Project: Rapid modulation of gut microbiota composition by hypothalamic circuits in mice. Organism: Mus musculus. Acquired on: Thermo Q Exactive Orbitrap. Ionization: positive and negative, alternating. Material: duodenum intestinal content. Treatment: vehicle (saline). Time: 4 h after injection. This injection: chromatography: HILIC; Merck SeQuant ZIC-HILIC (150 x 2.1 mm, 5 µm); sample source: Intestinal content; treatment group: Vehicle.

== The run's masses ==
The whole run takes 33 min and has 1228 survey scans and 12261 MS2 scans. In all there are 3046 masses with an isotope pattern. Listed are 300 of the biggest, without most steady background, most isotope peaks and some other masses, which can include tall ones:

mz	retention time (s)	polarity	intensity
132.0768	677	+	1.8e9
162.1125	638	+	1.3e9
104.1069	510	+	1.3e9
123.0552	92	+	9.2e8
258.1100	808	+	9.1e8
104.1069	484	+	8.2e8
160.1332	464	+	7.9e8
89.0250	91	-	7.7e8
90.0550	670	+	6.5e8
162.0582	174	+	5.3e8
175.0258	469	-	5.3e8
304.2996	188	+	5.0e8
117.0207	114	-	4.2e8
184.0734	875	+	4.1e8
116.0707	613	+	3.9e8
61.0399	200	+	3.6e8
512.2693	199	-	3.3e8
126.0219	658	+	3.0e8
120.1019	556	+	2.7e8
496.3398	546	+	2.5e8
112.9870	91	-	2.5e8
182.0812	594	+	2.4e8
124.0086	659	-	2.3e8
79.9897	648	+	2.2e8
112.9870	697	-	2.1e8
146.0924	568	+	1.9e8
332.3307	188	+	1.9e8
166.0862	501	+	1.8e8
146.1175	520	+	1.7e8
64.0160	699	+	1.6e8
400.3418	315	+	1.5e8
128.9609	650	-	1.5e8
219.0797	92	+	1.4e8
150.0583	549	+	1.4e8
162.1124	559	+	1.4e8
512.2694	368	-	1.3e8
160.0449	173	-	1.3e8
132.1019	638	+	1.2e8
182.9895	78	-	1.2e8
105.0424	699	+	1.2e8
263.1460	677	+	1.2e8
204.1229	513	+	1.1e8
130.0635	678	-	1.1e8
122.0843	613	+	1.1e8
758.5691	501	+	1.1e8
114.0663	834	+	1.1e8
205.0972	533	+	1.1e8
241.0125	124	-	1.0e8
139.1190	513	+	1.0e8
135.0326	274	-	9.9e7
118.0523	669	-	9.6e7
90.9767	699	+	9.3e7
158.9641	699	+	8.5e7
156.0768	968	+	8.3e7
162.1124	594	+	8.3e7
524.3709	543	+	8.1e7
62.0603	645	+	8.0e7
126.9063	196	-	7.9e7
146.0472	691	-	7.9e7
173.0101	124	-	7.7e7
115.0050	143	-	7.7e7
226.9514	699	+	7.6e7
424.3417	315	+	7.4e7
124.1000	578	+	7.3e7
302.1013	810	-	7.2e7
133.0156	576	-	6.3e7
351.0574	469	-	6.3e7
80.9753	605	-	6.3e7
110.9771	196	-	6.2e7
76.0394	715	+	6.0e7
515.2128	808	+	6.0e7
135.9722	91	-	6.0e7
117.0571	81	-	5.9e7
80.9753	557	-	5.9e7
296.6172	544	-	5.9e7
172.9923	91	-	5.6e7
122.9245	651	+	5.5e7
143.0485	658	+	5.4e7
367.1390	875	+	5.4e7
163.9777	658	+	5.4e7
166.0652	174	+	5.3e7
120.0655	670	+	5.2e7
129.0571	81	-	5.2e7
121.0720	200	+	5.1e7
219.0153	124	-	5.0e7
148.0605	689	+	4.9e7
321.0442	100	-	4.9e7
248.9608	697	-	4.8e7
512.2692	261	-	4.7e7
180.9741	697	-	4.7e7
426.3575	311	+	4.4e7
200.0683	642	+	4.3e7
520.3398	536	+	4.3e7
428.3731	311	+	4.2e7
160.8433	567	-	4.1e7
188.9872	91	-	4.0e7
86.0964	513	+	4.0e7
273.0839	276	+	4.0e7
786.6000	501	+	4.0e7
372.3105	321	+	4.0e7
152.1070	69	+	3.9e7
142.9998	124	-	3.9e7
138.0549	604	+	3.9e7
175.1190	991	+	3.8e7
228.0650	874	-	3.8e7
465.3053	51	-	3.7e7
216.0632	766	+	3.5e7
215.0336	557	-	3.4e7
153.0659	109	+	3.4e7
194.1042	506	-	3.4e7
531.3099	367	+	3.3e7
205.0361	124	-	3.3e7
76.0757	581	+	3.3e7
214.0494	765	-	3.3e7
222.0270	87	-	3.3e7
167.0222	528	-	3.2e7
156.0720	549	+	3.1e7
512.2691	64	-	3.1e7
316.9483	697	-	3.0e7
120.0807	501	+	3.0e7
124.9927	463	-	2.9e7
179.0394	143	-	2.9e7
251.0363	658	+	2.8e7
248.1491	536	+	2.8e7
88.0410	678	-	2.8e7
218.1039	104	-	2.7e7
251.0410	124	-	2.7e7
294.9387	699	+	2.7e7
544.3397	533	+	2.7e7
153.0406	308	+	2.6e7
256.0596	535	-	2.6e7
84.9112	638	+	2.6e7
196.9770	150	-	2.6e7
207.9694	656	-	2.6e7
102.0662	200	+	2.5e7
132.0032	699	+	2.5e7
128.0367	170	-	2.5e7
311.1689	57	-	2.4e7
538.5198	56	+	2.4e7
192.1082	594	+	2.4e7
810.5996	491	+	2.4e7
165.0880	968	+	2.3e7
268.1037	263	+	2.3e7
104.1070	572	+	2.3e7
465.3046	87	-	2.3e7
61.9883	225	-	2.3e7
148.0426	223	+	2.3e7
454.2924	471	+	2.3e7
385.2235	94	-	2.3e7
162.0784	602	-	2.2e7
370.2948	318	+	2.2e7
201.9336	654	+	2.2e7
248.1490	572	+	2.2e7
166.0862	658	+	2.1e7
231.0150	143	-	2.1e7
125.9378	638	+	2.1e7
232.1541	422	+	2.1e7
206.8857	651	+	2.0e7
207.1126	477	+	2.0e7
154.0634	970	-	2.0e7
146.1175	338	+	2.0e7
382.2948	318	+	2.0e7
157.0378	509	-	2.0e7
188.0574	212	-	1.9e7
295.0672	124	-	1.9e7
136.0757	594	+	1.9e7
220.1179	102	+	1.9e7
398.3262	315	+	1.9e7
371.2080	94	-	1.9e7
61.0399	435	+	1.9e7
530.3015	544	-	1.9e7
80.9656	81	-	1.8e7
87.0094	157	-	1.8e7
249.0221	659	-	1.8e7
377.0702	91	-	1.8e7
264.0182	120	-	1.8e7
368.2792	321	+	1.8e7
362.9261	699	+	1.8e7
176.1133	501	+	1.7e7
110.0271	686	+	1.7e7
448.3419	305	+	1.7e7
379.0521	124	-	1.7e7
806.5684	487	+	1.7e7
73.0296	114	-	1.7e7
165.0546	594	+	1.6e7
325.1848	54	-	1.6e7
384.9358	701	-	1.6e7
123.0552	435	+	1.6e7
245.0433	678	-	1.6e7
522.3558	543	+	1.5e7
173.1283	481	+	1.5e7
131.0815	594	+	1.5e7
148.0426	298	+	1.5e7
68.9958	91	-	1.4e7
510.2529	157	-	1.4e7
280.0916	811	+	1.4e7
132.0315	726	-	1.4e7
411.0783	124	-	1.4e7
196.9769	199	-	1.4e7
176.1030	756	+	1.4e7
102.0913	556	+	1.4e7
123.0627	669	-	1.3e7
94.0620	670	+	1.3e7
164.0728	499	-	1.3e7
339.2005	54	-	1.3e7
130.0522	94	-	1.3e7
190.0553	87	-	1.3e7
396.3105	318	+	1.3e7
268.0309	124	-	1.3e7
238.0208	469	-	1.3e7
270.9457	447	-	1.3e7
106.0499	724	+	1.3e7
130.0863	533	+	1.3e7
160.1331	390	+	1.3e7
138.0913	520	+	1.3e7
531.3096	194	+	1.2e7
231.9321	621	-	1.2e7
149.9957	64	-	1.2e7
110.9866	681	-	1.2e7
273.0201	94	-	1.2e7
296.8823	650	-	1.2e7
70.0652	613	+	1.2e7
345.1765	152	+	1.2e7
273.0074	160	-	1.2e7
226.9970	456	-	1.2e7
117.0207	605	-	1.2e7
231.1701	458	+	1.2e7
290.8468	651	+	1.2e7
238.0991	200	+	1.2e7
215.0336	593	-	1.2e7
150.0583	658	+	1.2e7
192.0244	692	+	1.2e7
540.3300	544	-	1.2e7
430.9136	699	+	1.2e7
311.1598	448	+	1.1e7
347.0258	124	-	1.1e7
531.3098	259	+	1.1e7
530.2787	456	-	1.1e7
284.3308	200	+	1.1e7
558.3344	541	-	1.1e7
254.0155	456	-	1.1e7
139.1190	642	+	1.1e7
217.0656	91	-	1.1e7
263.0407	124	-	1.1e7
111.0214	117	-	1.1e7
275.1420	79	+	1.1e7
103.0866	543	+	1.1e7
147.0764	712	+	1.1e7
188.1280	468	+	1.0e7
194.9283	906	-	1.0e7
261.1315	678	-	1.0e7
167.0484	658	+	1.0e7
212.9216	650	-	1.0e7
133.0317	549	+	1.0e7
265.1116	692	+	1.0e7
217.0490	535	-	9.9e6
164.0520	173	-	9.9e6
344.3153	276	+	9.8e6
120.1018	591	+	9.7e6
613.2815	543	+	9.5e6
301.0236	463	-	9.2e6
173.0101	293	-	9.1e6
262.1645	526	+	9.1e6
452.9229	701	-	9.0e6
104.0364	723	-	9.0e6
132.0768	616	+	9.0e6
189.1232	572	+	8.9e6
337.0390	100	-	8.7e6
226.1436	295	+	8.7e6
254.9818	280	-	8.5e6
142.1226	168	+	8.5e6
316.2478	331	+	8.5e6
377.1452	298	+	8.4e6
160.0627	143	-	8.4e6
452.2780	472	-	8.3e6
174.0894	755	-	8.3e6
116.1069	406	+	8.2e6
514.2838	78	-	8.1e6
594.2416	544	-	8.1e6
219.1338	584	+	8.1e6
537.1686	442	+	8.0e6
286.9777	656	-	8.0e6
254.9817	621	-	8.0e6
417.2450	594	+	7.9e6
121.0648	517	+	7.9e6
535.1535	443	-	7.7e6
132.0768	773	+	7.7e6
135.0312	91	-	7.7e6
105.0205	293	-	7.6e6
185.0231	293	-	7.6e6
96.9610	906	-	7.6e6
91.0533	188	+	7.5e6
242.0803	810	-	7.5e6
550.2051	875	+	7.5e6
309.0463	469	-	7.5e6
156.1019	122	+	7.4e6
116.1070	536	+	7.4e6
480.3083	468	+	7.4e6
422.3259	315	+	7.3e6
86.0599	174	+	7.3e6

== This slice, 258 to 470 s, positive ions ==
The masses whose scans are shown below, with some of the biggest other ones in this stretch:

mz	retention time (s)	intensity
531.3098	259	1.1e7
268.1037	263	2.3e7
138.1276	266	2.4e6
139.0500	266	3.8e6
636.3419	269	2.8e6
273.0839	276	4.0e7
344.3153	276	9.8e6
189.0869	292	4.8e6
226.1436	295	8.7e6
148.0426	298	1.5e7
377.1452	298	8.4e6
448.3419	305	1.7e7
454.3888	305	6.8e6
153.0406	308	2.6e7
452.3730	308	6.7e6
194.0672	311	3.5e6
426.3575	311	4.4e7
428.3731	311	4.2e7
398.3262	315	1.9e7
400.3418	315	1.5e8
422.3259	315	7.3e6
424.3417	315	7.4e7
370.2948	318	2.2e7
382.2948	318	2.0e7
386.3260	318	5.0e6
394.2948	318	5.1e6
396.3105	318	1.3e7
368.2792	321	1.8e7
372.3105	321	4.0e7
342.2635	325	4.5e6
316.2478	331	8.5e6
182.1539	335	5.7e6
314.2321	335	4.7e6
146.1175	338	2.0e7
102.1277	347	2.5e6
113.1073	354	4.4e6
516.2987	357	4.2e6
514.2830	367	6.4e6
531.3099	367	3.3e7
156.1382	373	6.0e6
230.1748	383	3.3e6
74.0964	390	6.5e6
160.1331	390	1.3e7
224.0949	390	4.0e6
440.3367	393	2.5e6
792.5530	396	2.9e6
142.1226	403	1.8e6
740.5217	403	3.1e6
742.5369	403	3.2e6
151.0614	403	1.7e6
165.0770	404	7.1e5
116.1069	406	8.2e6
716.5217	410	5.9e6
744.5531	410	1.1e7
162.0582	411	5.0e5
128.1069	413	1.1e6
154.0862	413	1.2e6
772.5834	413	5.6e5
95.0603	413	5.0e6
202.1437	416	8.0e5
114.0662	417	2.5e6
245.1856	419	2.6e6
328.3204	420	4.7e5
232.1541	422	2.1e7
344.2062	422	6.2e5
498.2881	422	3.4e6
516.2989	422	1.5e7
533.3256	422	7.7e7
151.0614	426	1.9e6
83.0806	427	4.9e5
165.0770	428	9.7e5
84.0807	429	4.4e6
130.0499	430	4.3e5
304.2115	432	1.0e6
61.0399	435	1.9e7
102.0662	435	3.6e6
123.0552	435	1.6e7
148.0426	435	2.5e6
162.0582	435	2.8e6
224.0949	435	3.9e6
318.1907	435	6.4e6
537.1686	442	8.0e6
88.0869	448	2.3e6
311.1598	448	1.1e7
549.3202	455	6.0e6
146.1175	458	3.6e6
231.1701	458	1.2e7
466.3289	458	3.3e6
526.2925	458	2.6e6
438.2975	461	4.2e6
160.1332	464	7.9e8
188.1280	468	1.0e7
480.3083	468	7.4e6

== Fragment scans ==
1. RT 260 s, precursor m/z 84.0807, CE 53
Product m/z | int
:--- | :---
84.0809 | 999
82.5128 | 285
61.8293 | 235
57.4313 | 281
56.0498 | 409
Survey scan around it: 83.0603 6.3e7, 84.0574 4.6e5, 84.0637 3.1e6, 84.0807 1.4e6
Losses from the precursor: C2H4 to 56.0498. The ion is C5H10N+. A better scan would help confirm this. The spectrum may be mixed.

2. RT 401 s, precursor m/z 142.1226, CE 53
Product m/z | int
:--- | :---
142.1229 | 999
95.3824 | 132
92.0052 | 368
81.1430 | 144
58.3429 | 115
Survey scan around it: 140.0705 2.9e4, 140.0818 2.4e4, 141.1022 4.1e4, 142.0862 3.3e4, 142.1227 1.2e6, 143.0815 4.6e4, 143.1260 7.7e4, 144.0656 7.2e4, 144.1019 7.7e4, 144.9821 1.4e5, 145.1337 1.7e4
Tentative composition C8H16NO+. A better scan would help confirm this.

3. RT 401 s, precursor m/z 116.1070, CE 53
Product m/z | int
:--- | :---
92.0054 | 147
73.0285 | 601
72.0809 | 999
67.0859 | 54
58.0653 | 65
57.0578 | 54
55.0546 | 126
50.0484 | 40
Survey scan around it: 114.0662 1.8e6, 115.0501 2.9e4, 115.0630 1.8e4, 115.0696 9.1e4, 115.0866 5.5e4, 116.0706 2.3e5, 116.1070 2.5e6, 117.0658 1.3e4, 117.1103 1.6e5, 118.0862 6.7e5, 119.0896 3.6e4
The ion is C6H14NO+. (p = 0.99)

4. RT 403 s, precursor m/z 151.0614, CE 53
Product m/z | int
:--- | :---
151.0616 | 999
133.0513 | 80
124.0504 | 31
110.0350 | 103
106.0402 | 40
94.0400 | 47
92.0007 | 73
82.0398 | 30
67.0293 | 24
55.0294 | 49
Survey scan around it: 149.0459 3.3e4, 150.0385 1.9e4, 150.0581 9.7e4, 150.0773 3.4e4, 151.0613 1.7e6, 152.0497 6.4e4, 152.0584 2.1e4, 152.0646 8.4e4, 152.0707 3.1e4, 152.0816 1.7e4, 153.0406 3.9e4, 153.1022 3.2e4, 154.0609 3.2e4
The ion is C6H7N4O+. (p = 1.00) Class: Imidazopyrimidines.

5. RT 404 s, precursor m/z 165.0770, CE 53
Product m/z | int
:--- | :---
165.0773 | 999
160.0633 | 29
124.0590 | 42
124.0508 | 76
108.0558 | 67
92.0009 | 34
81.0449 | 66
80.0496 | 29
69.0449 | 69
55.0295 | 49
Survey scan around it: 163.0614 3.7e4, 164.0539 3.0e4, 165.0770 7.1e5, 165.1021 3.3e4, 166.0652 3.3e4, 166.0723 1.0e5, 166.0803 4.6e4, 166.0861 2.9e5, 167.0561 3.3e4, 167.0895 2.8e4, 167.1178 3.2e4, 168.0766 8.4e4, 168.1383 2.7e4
The ion is C7H9N4O+. (p = 1.00)

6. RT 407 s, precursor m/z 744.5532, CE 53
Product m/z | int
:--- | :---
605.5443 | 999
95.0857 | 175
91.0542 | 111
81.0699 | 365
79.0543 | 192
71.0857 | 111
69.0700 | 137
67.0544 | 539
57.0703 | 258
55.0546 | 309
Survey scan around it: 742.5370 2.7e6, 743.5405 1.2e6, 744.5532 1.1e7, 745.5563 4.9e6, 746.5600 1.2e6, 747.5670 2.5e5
The ion is C41H79NO8P+. (p = 0.92) Class: Glycerophospholipids.

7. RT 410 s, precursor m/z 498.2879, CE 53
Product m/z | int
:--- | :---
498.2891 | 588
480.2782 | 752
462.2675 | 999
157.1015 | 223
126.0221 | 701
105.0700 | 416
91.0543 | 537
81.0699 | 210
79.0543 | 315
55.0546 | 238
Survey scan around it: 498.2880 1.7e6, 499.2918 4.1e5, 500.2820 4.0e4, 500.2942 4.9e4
The ion is C26H44NO6S+. (p = 1.00) Class: Steroids and steroid derivatives.

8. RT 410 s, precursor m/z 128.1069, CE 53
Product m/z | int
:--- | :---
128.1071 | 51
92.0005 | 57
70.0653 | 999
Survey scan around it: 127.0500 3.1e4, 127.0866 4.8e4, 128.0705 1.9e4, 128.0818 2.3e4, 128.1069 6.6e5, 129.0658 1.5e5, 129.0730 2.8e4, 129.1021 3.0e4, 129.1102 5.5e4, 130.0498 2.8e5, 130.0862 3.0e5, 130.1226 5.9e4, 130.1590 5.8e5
The ion is C7H14NO+. (p = 0.98)

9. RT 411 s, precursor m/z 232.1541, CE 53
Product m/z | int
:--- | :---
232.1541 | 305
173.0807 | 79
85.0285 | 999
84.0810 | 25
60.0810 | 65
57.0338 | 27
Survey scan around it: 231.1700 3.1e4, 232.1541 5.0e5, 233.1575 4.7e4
The ion is C11H22NO4+. (p = 1.00) Class: Fatty Acyls.

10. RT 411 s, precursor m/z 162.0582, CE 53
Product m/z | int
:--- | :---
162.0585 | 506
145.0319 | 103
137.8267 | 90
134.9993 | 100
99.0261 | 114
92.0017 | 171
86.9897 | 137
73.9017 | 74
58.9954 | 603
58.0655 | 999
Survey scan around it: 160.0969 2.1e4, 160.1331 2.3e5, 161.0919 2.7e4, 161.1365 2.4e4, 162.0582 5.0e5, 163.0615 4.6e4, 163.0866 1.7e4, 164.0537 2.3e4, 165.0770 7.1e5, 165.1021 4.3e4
The ion is C6H12NO2S+. (p = 1.00) Class: Carboxylic acids and derivatives.

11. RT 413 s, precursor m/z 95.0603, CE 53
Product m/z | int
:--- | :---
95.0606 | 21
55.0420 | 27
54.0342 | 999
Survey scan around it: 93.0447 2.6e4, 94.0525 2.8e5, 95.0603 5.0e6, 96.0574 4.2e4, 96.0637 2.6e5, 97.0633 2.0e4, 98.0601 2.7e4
The ion is C5H7N2+. Possibly formed in the source. (p = 1.00)

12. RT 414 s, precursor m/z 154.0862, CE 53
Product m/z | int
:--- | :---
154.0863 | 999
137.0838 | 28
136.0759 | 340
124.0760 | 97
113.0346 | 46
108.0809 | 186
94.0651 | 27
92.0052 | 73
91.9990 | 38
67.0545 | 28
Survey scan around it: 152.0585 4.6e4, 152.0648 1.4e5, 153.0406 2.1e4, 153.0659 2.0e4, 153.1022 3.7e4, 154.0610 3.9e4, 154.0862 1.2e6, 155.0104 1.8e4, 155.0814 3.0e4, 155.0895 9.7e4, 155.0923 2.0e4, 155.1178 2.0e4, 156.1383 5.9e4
C8H12NO2+; most likely C8H11NO2 as [M+H]+. No structure assigned. (p = 0.97). Class: Pyridines and derivatives.
Chance of each structure for C8H11NO2 [M+H]+:
4-Deoxypyridoxine, Cc1ncc(CO)c(C)c1O 0.36
5-(hydroxymethyl)-2,6-dimethylpyridin-3-ol, Cc1nc(C)c(CO)cc1O 0.04
4-(hydroxymethyl)-2,5-dimethylpyridin-3-ol, Cc1cnc(C)c(O)c1CO 0.03
other 0.57

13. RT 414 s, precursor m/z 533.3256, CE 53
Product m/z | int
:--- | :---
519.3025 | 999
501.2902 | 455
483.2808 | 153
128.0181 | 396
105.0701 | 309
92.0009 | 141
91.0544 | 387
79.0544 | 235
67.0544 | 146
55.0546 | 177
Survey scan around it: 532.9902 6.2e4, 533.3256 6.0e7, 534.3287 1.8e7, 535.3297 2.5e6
The ion is C26H49N2O7S+. (p = 0.95) Class: Steroids and steroid derivatives. This ion alone may not settle the call.

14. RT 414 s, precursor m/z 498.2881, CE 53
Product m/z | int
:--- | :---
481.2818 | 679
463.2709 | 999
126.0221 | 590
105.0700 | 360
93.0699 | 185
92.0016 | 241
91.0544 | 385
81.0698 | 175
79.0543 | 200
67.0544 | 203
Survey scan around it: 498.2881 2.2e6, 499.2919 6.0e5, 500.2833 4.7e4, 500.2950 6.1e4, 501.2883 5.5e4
Appears at about the same time as scan 13, and the two masses fit one molecule, C26H45NO7S, as [M+NH4]+ there and [M+H-H2O]+ here. So this ion is probably C26H44NO6S+.

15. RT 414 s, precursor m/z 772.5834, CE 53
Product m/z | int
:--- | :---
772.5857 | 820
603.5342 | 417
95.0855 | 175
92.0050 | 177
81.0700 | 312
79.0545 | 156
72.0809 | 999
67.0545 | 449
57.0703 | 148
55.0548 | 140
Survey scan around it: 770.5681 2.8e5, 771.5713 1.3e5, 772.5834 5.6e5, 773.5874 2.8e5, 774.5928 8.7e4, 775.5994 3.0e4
[M+H]+ of C43H82NO8P: CCCCCCCCC=CCCCCCCCC(=O)OCC(COP(=O)(O)OCCN(C)C)OC(=O)CCCCCCCC=CCCCCCCCC, or an isomer much like it. (p = 0.97). Class: Glycerophospholipids.
Chance of each structure for C43H82NO8P [M+H]+:
CCCCCCCCC=CCCCCCCCC(=O)OCC(COP(=O)(O)OCCN(C)C)OC(=O)CCCCCCCC=CCCCCCCCC 0.20
PE-NMe2(22:2(13Z,16Z)/14:0), CCCCCC=CCC=CCCCCCCCCCCCC(=O)OCC(COP(=O)(O)OCCN(C)C)OC(=O)CCCCCCCCCCCCC 0.06
PE-NMe2(14:0/22:2(13Z,16Z)), CCCCCC=CCC=CCCCCCCCCCCCC(=O)OC(COC(=O)CCCCCCCCCCCCC)COP(=O)(O)OCCN(C)C 0.06
PE-NMe2(20:2(11Z,14Z)/16:0), CCCCCC=CCC=CCCCCCCCCCC(=O)OCC(COP(=O)(O)OCCN(C)C)OC(=O)CCCCCCCCCCCCCCC 0.04
PE-NMe2(16:0/20:2(11Z,14Z)), CCCCCC=CCC=CCCCCCCCCCC(=O)OC(COC(=O)CCCCCCCCCCCCCCC)COP(=O)(O)OCCN(C)C 0.04
other 0.60

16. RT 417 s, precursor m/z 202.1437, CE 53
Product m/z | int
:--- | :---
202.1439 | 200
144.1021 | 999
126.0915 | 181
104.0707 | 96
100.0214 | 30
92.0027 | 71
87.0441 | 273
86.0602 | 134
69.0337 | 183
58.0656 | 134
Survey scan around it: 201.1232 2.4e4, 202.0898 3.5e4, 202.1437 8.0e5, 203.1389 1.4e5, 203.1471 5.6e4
C10H20NO3+; most likely C10H19NO3 as [M+H]+. No structure assigned. (p = 0.96). Class: Carboxylic acids and derivatives.
Chance of each structure for C10H19NO3 [M+H]+:
CC(=O)CC(C)(C)NCCCC(=O)O (in silico) 0.10
other 0.90

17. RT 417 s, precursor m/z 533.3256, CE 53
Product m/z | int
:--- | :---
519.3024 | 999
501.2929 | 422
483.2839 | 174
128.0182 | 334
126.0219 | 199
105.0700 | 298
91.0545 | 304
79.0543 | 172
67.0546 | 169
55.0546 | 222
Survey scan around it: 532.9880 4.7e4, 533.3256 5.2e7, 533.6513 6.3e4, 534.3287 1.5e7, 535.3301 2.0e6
The ion is C26H49N2O7S+. (p = 0.92) Class: Steroids and steroid derivatives. This ion alone may not settle the call.

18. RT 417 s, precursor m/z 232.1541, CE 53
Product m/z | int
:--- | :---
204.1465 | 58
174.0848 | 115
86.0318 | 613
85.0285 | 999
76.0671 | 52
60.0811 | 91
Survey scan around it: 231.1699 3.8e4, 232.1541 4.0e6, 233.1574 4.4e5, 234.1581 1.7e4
The ion is C11H22NO4+. (p = 1.00) Class: Fatty Acyls.

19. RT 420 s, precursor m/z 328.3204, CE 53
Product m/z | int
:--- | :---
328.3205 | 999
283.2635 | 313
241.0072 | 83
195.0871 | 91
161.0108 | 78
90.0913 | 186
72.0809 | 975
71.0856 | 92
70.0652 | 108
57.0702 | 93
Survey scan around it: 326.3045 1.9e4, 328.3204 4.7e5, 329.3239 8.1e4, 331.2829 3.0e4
C20H42NO2+; most likely C20H41NO2 as [M+H]+. No structure assigned. (p = 0.95). Class: Fatty Acyls.
Chance of each structure for C20H41NO2 [M+H]+:
2-(dimethylamino)ethyl hexadecanoate, CCCCCCCCCCCCCCCC(=O)OCCN(C)C 0.16
1-(dimethylamino)ethyl hexadecanoate, CCCCCCCCCCCCCCCC(=O)OC(C)N(C)C 0.09
other 0.75

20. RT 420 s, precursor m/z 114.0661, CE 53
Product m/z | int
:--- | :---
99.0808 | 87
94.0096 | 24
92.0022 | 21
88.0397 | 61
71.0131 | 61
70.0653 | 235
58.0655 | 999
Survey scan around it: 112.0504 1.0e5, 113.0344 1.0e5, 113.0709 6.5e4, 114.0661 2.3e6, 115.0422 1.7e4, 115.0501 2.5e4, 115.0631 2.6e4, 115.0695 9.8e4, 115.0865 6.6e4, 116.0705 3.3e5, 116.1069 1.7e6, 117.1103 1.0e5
The ion is C4H8N3O+. (p = 0.96)

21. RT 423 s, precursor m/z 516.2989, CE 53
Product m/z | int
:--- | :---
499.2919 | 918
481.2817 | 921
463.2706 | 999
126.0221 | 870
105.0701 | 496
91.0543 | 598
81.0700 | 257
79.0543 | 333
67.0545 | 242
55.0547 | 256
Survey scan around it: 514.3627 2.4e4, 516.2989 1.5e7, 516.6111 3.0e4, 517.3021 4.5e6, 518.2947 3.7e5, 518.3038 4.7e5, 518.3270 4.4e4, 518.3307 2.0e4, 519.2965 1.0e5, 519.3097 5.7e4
Comes out with scan 13, and the two masses fit one molecule, C26H45NO7S, as [M+NH4]+ there and [M+H]+ here. That would make the ion C26H46NO7S+.

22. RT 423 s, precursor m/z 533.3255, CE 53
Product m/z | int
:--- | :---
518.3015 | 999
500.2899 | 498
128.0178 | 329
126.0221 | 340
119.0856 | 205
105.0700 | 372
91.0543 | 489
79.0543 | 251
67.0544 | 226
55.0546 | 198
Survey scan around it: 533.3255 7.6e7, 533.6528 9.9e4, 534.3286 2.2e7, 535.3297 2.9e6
Tentatively Taurocholic acid, CC(CCC(=O)NCCS(=O)(=O)O)C1CCC2C3C(O)CC4CC(O)CCC4(C)C3CC(O)C12C or a related isomer (C26H45NO7S, [M+NH4]+). (p = 0.52)

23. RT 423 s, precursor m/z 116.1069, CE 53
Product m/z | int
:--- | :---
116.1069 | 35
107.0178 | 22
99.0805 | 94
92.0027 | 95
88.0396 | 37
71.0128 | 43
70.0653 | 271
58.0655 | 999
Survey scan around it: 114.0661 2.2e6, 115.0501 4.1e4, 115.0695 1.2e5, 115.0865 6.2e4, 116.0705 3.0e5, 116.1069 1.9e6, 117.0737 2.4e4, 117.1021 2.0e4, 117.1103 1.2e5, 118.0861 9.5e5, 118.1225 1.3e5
The ion is C6H14NO+. (p = 1.00)

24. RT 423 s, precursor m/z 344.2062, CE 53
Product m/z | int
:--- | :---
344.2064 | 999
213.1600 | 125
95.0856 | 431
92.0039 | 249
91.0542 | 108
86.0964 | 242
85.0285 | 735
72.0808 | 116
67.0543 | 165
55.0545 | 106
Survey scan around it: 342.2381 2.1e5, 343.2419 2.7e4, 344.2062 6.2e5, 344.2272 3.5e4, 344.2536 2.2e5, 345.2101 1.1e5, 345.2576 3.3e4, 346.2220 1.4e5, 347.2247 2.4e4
Level 3: CAR 10:2;O2 | C17H29NO6 | [M+H]+. The places of the oxygens and of any double bond are not determined.

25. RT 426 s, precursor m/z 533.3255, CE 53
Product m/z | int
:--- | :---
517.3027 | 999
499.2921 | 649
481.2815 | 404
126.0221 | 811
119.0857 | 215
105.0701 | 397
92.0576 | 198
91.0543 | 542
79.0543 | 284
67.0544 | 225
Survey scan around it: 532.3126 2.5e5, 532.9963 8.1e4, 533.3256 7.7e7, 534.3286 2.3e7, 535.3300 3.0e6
Tentative composition C26H49N2O7S+. (p = 0.71)

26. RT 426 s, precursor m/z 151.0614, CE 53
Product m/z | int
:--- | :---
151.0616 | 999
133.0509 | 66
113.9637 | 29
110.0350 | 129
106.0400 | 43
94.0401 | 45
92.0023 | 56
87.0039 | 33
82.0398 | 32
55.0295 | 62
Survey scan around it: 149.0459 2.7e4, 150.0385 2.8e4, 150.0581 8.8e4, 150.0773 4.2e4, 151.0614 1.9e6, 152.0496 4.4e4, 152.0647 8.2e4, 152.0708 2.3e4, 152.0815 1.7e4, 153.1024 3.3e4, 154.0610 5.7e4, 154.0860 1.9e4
The ion is C6H7N4O+. (p = 1.00) Class: Imidazopyrimidines.

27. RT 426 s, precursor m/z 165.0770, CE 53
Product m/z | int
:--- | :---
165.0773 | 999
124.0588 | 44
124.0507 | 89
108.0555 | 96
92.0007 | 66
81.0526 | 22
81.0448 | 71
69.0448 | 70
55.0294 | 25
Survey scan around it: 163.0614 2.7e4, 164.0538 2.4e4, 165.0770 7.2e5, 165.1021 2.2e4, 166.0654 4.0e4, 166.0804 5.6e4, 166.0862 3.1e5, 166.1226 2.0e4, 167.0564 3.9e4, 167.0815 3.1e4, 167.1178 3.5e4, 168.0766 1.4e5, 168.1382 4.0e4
The ion is C7H9N4O+. (p = 1.00)

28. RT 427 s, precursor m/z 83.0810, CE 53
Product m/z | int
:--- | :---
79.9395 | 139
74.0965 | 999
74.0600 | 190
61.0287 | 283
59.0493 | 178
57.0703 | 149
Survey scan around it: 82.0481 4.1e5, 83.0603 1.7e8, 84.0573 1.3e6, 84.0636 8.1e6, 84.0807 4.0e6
No confident match or formula. The spectrum may be mixed.

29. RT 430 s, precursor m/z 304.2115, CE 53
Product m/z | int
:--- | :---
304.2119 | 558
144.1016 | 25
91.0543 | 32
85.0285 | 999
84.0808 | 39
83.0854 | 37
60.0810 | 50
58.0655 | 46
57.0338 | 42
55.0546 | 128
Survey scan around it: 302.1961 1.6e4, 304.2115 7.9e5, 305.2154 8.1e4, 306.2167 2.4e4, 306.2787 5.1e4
[M+H]+ of CAR 8:0;O, C15H29NO5 (rule-based lipid annotation).

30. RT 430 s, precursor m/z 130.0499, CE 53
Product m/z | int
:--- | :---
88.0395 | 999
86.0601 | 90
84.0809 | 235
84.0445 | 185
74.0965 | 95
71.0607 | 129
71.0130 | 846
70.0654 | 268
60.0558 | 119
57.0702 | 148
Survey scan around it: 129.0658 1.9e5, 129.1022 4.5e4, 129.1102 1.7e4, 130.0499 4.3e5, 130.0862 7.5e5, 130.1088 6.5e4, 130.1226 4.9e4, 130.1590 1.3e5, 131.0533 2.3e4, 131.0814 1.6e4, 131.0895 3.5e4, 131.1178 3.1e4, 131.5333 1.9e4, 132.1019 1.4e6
The ion is C5H8NO3+. Possibly formed in the source. (p = 1.00)

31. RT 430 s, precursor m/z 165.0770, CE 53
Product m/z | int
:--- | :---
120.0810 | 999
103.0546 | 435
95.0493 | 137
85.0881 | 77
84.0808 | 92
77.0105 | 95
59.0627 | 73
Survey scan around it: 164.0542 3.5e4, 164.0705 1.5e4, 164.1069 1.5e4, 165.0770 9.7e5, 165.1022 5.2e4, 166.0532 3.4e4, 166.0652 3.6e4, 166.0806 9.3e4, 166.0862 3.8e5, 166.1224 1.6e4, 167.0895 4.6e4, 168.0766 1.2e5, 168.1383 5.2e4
The ion is C7H9N4O+. A better scan would help confirm this. Some main peaks are unassigned, so the spectrum may be mixed.

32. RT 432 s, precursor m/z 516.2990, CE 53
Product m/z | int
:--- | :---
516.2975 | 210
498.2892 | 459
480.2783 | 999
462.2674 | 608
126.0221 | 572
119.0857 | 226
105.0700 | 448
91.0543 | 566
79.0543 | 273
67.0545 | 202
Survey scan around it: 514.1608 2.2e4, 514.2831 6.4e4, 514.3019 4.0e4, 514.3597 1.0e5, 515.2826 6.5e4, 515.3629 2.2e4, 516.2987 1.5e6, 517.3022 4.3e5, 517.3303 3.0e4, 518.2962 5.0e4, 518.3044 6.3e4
Comes out with scan 22, and the two masses fit one molecule, C26H45NO7S, as [M+NH4]+ there and [M+H]+ here. Going by this scan only: Losses from the precursor: H2O to 498.2892, 2 H2O to 480.2783, 3 H2O to 462.2674. Tentatively taurohyocholic acid, CC(CCC(=O)NCCS(=O)(=O)O)C1CCC2C3C(O)C(O)C4CC(O)CCC4(C)C3CCC12C or a related isomer (C26H45NO7S, [M+H]+). (p = 0.61) Class: Steroids and steroid derivatives.

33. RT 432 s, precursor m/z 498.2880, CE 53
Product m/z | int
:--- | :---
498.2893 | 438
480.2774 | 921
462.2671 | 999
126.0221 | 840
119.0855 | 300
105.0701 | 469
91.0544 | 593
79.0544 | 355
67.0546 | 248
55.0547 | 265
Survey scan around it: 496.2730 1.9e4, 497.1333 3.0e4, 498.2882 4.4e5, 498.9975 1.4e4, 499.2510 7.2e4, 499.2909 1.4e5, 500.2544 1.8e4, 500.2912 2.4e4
Comes out with scan 22, and together they fit one molecule, C26H45NO7S, as [M+NH4]+ there and [M+H-H2O]+ here. That would make the ion C26H44NO6S+.

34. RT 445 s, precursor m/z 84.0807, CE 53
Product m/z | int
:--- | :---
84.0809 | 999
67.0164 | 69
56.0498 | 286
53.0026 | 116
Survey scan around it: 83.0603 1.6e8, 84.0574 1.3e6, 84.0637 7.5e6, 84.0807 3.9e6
The ion is C5H10N+. (p = 1.00).
Chance of each structure for C5H9N [M+H]+:
Pentanenitrile, CCCCC#N 0.08
2-Methylbutyronitrile, CCC(C)C#N 0.04
1-methyl-1-azaspiro[2.2]pentane, CN1CC12CC2 0.03
other 0.85

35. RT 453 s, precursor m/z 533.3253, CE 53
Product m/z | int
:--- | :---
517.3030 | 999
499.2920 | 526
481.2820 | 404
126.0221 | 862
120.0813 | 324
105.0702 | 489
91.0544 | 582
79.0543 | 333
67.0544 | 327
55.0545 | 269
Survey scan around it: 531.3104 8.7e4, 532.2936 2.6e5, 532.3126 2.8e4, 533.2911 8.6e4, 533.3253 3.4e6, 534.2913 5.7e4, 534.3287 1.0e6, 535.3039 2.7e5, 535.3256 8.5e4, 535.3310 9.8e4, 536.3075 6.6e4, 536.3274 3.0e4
Tentative composition C26H49N2O7S+. (p = 0.71)

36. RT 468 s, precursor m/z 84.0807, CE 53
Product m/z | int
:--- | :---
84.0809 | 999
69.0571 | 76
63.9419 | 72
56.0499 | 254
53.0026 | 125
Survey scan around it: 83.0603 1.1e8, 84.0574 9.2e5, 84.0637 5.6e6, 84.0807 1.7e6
The ion is C5H10N+. (p = 0.99).
Chance of each structure:
Pentanenitrile, CCCCC#N as [M+H]+ 0.16
Isovaleramide, CC(C)CC(N)=O as [M+H-H2O]+ 0.05
N-Butylformamide, CCCCNC=O as [M+H-H2O]+ 0.04
N-Isobutylformamide, CC(C)CNC=O as [M+H-H2O]+ 0.03
N-propylacetamide, CCCNC(C)=O as [M+H-H2O]+ 0.03
other 0.69

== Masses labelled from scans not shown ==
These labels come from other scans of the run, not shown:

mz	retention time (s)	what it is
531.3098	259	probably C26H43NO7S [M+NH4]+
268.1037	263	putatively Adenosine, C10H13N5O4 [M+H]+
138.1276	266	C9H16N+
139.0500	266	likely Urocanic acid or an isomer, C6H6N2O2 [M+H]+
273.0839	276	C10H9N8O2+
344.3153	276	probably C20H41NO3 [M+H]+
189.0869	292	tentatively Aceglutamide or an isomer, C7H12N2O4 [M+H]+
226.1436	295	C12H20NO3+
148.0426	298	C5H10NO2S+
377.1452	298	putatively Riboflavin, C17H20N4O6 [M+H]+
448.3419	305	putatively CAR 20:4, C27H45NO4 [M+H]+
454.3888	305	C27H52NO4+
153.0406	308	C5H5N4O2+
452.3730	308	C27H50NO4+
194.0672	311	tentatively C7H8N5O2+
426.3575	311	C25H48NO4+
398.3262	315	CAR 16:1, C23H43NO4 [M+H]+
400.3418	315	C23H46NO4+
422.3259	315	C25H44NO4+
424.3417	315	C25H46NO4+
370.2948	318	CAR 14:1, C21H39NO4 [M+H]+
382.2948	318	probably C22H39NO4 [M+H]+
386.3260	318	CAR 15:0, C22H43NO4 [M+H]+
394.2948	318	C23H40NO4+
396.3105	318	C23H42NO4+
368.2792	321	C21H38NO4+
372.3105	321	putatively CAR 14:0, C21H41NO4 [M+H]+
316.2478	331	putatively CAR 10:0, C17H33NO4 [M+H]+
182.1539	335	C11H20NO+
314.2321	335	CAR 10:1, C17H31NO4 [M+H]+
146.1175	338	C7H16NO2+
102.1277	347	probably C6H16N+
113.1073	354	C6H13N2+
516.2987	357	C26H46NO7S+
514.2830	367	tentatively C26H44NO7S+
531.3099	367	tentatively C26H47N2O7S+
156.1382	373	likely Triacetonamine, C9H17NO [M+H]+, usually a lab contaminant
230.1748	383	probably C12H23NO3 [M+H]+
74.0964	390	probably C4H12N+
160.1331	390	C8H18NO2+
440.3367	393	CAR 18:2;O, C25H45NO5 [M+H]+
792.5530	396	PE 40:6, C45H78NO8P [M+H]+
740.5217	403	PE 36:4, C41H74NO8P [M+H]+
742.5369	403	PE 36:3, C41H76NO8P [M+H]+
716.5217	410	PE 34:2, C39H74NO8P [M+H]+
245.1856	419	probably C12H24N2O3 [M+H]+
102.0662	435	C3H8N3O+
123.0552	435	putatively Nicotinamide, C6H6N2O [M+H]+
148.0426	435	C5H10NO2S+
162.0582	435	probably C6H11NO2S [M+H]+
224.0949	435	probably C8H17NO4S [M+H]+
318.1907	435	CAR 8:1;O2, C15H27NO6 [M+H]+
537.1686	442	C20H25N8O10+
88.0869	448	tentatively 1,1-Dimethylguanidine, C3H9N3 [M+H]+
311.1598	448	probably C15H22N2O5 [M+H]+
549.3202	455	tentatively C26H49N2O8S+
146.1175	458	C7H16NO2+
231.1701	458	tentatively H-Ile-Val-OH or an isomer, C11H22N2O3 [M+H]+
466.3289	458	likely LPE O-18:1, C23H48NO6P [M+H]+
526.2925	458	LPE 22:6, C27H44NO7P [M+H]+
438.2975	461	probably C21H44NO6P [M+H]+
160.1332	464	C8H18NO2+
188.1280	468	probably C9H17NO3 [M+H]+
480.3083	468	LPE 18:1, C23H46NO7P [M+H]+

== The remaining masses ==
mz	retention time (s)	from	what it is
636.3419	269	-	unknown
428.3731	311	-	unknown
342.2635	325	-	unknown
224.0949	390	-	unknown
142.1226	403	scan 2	tentatively C8H16NO+
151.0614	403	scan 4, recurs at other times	C6H7N4O+ (perhaps background, or a peak's tail)
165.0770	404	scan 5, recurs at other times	C7H9N4O+ (perhaps background, or a peak's tail)
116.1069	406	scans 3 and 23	C6H14NO+
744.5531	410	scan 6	C41H79NO8P+
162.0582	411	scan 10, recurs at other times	C6H12NO2S+ (perhaps background, or a peak's tail)
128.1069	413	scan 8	C7H14NO+
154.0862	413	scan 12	probably C8H11NO2 [M+H]+
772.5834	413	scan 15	CCCCCCCCC=CCCCCCCCC(=O)OCC(COP(=O)(O)OCCN(C)C)OC(=O)CCCCCCCC=CCCCCCCCC or an isomer, C43H82NO8P [M+H]+
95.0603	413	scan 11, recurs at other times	C5H7N2+ (perhaps background, or a peak's tail)
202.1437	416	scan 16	probably C10H19NO3 [M+H]+
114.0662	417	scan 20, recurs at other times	C4H8N3O+ (perhaps background, or a peak's tail)
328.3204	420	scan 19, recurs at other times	probably C20H41NO2 [M+H]+ (perhaps background, or a peak's tail)
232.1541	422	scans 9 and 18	C11H22NO4+
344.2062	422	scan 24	CAR 10:2;O2, C17H29NO6 [M+H]+
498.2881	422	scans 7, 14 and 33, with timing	probably [M+H-H2O]+ of the molecule that gives 533.3256 (tentatively Taurocholic acid or an isomer)
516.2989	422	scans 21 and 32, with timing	tentatively taurohyocholic acid or an isomer, C26H45NO7S [M+H]+, though it may just be [M+H]+ of the molecule that gives 533.3256 (tentatively Taurocholic acid or an isomer)
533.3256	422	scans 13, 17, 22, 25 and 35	tentatively Taurocholic acid or an isomer, C26H45NO7S [M+NH4]+
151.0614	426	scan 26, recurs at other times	C6H7N4O+ (perhaps background, or a peak's tail)
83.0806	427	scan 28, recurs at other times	unknown (perhaps background, or a peak's tail)
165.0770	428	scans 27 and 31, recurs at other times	C7H9N4O+ (perhaps background, or a peak's tail)
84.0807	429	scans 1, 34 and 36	probably C5H10N+ (the spectrum may be mixed)
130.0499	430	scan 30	C5H8NO3+
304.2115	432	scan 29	CAR 8:0;O, C15H29NO5 [M+H]+
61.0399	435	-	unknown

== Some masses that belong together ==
- At 422 s, 2 masses probably come from one molecule, tentatively Taurocholic acid or an isomer (C26H45NO7S): 533.3256 [M+NH4]+ and 498.2881 [M+H-H2O]+.